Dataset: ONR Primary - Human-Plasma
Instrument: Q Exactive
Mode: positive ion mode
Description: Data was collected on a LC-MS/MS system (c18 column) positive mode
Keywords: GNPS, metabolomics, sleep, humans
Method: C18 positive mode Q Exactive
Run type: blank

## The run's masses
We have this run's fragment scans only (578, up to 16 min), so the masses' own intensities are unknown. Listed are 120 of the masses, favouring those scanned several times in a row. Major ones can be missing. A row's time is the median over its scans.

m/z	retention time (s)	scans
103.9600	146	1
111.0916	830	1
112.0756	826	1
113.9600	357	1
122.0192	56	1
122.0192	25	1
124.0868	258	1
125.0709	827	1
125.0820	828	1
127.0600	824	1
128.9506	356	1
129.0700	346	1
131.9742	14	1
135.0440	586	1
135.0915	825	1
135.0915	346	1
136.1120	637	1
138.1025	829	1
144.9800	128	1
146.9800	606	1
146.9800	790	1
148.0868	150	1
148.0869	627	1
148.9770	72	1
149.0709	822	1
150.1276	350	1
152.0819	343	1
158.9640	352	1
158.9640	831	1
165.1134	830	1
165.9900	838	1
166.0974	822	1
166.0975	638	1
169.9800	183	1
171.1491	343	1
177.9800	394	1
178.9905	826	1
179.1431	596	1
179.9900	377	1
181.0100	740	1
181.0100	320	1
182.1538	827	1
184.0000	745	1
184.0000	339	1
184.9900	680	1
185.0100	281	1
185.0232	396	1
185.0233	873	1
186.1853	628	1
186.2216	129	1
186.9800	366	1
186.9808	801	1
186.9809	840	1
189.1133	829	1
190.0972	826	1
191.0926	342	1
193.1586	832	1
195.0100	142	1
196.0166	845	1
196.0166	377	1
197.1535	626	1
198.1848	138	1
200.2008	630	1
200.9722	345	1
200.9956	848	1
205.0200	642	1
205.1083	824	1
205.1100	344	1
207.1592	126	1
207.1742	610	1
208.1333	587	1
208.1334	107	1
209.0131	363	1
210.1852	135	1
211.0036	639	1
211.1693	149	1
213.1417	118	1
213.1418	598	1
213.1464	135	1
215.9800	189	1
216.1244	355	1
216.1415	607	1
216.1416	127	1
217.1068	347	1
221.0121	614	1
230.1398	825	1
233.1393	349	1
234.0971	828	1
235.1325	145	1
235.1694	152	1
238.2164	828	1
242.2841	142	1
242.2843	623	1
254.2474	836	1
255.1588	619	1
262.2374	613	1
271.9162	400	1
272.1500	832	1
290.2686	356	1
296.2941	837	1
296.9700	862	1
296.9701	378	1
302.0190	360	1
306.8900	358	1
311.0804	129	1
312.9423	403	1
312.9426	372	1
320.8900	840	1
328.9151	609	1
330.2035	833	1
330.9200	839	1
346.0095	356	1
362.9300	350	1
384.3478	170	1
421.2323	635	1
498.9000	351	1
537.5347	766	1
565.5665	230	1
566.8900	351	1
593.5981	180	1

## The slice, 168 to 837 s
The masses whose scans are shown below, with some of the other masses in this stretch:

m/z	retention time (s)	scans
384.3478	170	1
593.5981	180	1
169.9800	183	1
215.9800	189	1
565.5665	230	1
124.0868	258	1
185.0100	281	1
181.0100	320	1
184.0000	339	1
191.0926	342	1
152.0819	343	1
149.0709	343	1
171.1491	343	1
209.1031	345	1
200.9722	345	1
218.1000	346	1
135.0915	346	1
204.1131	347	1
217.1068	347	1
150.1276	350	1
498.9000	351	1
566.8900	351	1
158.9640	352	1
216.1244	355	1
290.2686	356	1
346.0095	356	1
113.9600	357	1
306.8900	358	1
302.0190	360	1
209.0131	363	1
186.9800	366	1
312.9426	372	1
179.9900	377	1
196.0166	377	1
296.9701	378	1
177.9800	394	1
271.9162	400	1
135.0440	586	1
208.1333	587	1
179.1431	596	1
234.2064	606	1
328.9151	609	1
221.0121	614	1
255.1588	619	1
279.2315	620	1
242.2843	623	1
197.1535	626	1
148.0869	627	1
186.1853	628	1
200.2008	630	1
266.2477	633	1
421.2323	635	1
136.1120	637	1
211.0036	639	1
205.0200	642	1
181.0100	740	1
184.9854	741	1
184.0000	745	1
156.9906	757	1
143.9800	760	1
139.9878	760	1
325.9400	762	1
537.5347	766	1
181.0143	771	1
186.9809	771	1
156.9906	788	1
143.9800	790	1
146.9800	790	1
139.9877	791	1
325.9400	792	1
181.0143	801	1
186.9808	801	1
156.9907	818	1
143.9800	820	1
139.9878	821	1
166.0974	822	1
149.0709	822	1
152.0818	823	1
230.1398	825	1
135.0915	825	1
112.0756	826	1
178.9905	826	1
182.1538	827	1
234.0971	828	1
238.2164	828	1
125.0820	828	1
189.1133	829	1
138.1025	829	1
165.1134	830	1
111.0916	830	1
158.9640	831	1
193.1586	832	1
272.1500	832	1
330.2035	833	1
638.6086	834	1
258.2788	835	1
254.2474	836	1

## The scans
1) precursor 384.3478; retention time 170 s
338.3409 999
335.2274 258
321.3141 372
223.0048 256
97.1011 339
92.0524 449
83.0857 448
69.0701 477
Ion C23H46NO3+, likely [M+H]+ of C23H45NO3; structure open.
Annotated peaks:
- m/z 69.0701 C5H9+
- m/z 83.0857 C6H11+
- m/z 97.1011 C7H13+
- m/z 321.3141 C22H41O+ loss of CH5NO2
- m/z 338.3409 C22H44NO+ loss of CH2O2
Candidates for C23H45NO3 [M+H]+, with the chance of each:
- 43% Serinolamide A, CCCCCCCCCCCCCC=CCCC(=O)N(C)C(CO)COC
- 57% other

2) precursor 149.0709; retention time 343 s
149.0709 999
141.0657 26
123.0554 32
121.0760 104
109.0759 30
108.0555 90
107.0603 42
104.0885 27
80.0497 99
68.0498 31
Composition C8H9N2O+; not identified further. May be an in-source fragment.
Annotated peaks:
- m/z 68.0498 C4H6N+ loss of C4H3NO
- m/z 80.0497 C5H6N+ loss of C3H3NO
- m/z 107.0603 C6H7N2+ loss of C2H2O
- m/z 121.0760 C7H9N2+ loss of CO
- m/z 123.0554 C6H7N2O+ loss of C2H2
- m/z 149.0709 C8H9N2O+ precursor

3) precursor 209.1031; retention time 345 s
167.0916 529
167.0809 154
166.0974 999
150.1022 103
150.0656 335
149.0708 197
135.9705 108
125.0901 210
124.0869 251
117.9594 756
Composition C9H13N4O2+; not identified further.
Annotated peaks:
- m/z 124.0869 C6H10N3+ loss of C3H3NO2
- m/z 149.0708 C8H9N2O+ loss of CH4N2O
- m/z 150.0656 C7H8N3O+ loss of C2H5NO
- m/z 150.1022 C8H12N3+ loss of CHNO2
- m/z 166.0974 C8H12N3O+ loss of HNCO
- m/z 167.0809 C8H11N2O2+ loss of CH2N2

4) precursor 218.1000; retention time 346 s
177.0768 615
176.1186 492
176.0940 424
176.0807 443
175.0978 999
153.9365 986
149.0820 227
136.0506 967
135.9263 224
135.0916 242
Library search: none. No confident formula.

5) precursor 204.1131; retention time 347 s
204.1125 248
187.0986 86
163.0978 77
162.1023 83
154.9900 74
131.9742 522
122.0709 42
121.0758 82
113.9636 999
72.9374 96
Best ion formula, uncertain: C11H14N3O+. The call may need more than this one scan. Some main peaks are unassigned, so the spectrum may be mixed.

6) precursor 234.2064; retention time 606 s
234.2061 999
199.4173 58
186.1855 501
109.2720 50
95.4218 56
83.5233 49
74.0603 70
Ion C12H28NO3+, likely [M+H]+ of C12H27NO3; structure open. Class: Organonitrogen compounds. This scan alone may not settle the call.
Annotated peaks:
- m/z 74.0603 C3H8NO+ loss of C9H20O2
- m/z 186.1855 C11H24NO+ loss of CH4O2
- m/z 234.2061 C12H28NO3+ precursor
Candidates for C12H27NO3 [M+H]+, with the chance of each:
- 47% N,N-bis(2-hydroxyethyl)octan-1-amine oxide, CCCCCCCC[N+]([O-])(CCO)CCO
- 3% CCCCC(CC)C[N+]([O-])(CCO)CCO (in silico)
- 50% other

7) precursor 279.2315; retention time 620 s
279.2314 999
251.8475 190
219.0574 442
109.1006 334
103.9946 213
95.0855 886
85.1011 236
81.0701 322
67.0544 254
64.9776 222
A weak lead: FA 18:3, C18H30O2, [M+H]+.
Annotated peaks:
- m/z 67.0544 C5H7+
- m/z 81.0701 C6H9+ loss of C12H22O2
- m/z 85.1011 C6H13+ loss of C12H18O2
- m/z 95.0855 C7H11+ loss of C11H20O2
- m/z 109.1006 C8H13+ loss of C10H18O2
- m/z 279.2314 C18H31O2+ precursor

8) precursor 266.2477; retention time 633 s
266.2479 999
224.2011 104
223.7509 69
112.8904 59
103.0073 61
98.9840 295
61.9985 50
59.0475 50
Best ion formula, uncertain: C17H32NO+.

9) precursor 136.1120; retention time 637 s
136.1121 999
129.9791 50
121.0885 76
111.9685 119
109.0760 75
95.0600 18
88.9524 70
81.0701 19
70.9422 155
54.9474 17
Composition C9H14N+; not identified further.

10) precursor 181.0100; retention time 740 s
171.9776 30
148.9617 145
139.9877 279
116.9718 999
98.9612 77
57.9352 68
Reads as inorganic or metal-containing ion.

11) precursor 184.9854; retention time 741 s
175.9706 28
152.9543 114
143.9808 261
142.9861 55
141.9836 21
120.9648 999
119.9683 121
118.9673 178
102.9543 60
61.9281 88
Reads as inorganic or metal-containing ion.

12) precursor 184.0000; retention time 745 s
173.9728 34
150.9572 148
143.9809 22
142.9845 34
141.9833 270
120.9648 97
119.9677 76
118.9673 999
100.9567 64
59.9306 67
Reads as inorganic or metal-containing ion.

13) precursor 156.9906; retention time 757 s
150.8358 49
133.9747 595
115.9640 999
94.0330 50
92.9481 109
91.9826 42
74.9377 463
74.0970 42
Reads as inorganic or metal-containing ion.

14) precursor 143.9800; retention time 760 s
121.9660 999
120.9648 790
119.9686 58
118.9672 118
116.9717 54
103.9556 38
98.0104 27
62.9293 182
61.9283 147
Reads as inorganic or metal-containing ion.

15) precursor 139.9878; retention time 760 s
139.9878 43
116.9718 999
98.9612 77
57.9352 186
Reads as inorganic or metal-containing ion.

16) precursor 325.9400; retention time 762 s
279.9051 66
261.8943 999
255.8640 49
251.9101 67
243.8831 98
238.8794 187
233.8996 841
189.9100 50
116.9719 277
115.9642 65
Reads as inorganic or metal-containing ion.

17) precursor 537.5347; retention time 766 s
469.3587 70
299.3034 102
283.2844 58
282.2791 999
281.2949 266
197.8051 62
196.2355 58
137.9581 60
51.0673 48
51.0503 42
[M+H]+ of C34H68N2O2; a weak lead is N-[2-(hexadecanoylamino)ethyl]hexadecanamide, CCCCCCCCCCCCCCCC(=O)NCCNC(=O)CCCCCCCCCCCCCCC or something close to it. Class: Fatty Acyls. This scan alone may not settle the call.
Annotated peaks:
- m/z 281.2949 C18H37N2+
- m/z 282.2791 C18H36NO+

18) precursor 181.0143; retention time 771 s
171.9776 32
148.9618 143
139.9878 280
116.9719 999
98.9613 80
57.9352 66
Reads as inorganic or metal-containing ion.

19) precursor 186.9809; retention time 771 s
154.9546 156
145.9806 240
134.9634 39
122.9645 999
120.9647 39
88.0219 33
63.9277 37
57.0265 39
Reads as inorganic or metal-containing ion.

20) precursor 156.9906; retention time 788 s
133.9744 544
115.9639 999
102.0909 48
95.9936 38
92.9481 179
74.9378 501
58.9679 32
Reads as inorganic or metal-containing ion.

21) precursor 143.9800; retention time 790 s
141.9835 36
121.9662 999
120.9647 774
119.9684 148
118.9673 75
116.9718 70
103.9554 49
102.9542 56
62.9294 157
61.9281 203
Reads as inorganic or metal-containing ion.

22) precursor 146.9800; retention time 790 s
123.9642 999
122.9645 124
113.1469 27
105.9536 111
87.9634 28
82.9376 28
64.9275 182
Reads as inorganic or metal-containing ion.

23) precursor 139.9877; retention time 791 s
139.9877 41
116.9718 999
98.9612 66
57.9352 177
Reads as inorganic or metal-containing ion.

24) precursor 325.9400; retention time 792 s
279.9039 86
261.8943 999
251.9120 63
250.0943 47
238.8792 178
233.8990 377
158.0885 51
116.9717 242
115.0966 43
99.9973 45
Reads as inorganic or metal-containing ion.

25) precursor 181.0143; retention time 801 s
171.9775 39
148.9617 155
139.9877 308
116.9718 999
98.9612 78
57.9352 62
Reads as inorganic or metal-containing ion.

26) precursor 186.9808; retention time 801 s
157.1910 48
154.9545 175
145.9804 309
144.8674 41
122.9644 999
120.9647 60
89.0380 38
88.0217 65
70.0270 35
Reads as inorganic or metal-containing ion.

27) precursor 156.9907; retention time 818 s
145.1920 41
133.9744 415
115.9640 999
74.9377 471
Likely nickel adduct ion: NiC4H7N2O+.

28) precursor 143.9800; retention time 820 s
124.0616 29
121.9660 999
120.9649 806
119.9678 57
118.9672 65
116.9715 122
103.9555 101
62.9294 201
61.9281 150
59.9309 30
Reads as inorganic or metal-containing ion.

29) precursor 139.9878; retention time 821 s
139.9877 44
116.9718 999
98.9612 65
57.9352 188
Reads as inorganic or metal-containing ion.

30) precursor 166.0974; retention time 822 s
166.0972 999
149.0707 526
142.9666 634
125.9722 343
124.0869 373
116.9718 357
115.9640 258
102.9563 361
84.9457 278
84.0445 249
Composition C8H12N3O+; not identified further.

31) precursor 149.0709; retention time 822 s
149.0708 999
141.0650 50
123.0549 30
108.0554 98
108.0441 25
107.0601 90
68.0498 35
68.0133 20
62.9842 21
Ion C8H9N2O+, likely [M+H]+ of C8H8N2O; structure open.
Annotated peaks:
- m/z 68.0133 C3H2NO+ loss of C5H7N
- m/z 68.0498 C4H6N+ loss of C4H3NO
- m/z 107.0601 C6H7N2+ loss of C2H2O
- m/z 108.0441 C6H6NO+ loss of C2H3N
- m/z 123.0549 C6H7N2O+ loss of C2H2
- m/z 149.0708 C8H9N2O+ precursor
Candidates for C8H8N2O [M+H]+, with the chance of each:
- 16% 1-(1,5-dimethylpyrazol-3-yl)prop-2-yn-1-one, C#CC(=O)c1cc(C)n(C)n1
- 84% other

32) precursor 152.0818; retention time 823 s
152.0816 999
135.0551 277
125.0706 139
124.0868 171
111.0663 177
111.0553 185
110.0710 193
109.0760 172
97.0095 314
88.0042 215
Composition C7H10N3O+; not identified further.
Annotated peaks:
- m/z 109.0760 C6H9N2+ loss of HNCO
- m/z 110.0710 C5H8N3+ loss of C2H2O
- m/z 111.0553 C5H7N2O+ loss of C2H3N
- m/z 124.0868 C6H10N3+ loss of CO
- m/z 125.0706 C6H9N2O+ loss of HCN
- m/z 135.0551 C7H7N2O+ loss of NH3
- m/z 152.0816 C7H10N3O+ precursor

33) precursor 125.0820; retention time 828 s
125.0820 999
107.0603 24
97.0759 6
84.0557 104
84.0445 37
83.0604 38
Composition C5H9N4+; not identified further. Class: Diazines.
Annotated peaks:
- m/z 83.0604 C4H7N2+ loss of CH2N2
- m/z 84.0557 C3H6N3+ loss of C2H3N
- m/z 125.0820 C5H9N4+ precursor

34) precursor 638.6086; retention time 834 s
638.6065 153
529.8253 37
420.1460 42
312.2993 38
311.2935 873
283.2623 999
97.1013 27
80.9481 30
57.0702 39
Composition C40H80NO4+; not identified further.
Annotated peaks:
- m/z 283.2623 C18H35O2+
- m/z 311.2935 C20H39O2+
- m/z 638.6065 C40H80NO4+ precursor

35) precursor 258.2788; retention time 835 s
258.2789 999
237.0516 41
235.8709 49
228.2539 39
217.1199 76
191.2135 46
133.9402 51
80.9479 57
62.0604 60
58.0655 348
Composition C16H36NO+; not identified further.
Annotated peaks:
- m/z 58.0655 C3H8N+
- m/z 62.0604 C2H8NO+ loss of C14H28
- m/z 258.2789 C16H36NO+ precursor

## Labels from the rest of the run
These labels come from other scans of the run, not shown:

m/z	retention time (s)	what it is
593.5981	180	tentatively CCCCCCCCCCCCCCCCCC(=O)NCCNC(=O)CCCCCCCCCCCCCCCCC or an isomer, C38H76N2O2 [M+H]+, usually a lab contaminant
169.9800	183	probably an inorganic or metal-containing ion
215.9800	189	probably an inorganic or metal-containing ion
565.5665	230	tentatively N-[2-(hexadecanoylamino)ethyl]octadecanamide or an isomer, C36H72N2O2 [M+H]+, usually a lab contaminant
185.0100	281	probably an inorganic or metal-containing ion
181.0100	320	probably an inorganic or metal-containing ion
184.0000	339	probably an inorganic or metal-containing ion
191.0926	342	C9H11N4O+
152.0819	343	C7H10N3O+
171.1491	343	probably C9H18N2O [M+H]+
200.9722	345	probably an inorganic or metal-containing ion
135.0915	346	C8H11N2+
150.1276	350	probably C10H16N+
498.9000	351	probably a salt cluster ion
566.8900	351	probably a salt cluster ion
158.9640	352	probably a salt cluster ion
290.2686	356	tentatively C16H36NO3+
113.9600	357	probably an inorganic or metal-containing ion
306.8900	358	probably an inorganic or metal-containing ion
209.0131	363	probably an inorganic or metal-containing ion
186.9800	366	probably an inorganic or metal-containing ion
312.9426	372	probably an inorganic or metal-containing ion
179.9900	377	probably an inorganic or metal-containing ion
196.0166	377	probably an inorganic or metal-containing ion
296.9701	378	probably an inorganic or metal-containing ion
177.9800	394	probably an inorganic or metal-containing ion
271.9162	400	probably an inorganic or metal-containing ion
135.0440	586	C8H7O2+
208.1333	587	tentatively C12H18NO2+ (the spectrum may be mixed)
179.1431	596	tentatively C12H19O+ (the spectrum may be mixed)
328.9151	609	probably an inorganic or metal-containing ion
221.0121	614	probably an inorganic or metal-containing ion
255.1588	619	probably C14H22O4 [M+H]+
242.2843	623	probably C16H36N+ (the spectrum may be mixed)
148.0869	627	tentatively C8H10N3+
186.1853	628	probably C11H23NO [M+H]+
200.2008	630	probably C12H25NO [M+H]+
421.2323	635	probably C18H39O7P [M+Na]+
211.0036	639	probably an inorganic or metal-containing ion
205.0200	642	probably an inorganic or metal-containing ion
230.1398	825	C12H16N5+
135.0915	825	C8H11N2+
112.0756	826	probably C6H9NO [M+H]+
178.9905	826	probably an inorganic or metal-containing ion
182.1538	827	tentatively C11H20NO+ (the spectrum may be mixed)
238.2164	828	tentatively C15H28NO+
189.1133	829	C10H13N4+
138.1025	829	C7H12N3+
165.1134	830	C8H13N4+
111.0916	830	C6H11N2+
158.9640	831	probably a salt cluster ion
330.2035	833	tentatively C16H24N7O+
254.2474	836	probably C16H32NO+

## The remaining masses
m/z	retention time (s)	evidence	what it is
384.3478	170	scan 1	probably C23H45NO3 [M+H]+
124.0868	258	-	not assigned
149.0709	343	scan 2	C8H9N2O+
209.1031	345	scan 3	C9H13N4O2+
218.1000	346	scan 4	not assigned
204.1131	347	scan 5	tentatively C11H14N3O+ (the spectrum may be mixed)
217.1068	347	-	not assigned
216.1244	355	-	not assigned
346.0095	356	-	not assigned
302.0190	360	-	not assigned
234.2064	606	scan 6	probably C12H27NO3 [M+H]+
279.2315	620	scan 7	tentatively FA 18:3, C18H30O2 [M+H]+
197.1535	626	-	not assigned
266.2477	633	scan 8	tentatively C17H32NO+
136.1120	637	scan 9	probably C9H14N+
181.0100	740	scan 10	probably an inorganic or metal-containing ion
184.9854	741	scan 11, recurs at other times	probably an inorganic or metal-containing ion (perhaps background, or a peak's tail)
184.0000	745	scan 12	probably an inorganic or metal-containing ion
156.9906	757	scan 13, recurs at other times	probably an inorganic or metal-containing ion (perhaps background, or a peak's tail)
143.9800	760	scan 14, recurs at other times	probably an inorganic or metal-containing ion (perhaps background, or a peak's tail)
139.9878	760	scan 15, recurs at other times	probably an inorganic or metal-containing ion (perhaps background, or a peak's tail)
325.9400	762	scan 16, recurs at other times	probably an inorganic or metal-containing ion (perhaps background, or a peak's tail)
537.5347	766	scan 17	tentatively N-[2-(hexadecanoylamino)ethyl]hexadecanamide or an isomer, C34H68N2O2 [M+H]+, usually a lab contaminant
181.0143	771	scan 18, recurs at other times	probably an inorganic or metal-containing ion (perhaps background, or a peak's tail)
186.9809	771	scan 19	probably an inorganic or metal-containing ion
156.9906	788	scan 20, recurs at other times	probably an inorganic or metal-containing ion (perhaps background, or a peak's tail)
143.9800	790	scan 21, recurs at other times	probably an inorganic or metal-containing ion (perhaps background, or a peak's tail)
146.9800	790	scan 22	probably an inorganic or metal-containing ion
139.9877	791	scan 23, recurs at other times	probably an inorganic or metal-containing ion (perhaps background, or a peak's tail)
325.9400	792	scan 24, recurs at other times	probably an inorganic or metal-containing ion (perhaps background, or a peak's tail)
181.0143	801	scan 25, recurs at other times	probably an inorganic or metal-containing ion (perhaps background, or a peak's tail)
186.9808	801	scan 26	probably an inorganic or metal-containing ion
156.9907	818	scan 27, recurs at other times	probably a nickel adduct ion (perhaps background, or a peak's tail)
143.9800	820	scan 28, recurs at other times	probably an inorganic or metal-containing ion (perhaps background, or a peak's tail)
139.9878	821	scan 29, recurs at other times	probably an inorganic or metal-containing ion (perhaps background, or a peak's tail)
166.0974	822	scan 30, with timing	probably [M+NH4]+ of the molecule that gives 149.0709 (C8H8N2O)
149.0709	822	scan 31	probably C8H8N2O [M+H]+
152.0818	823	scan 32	C7H10N3O+
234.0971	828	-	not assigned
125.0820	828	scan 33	C5H9N4+
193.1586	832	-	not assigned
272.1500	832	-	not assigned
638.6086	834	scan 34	C40H80NO4+
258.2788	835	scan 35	C16H36NO+

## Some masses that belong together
- At 822 s, 2 masses probably come from one molecule, C8H8N2O: 149.0709 [M+H]+ and 166.0974 [M+NH4]+.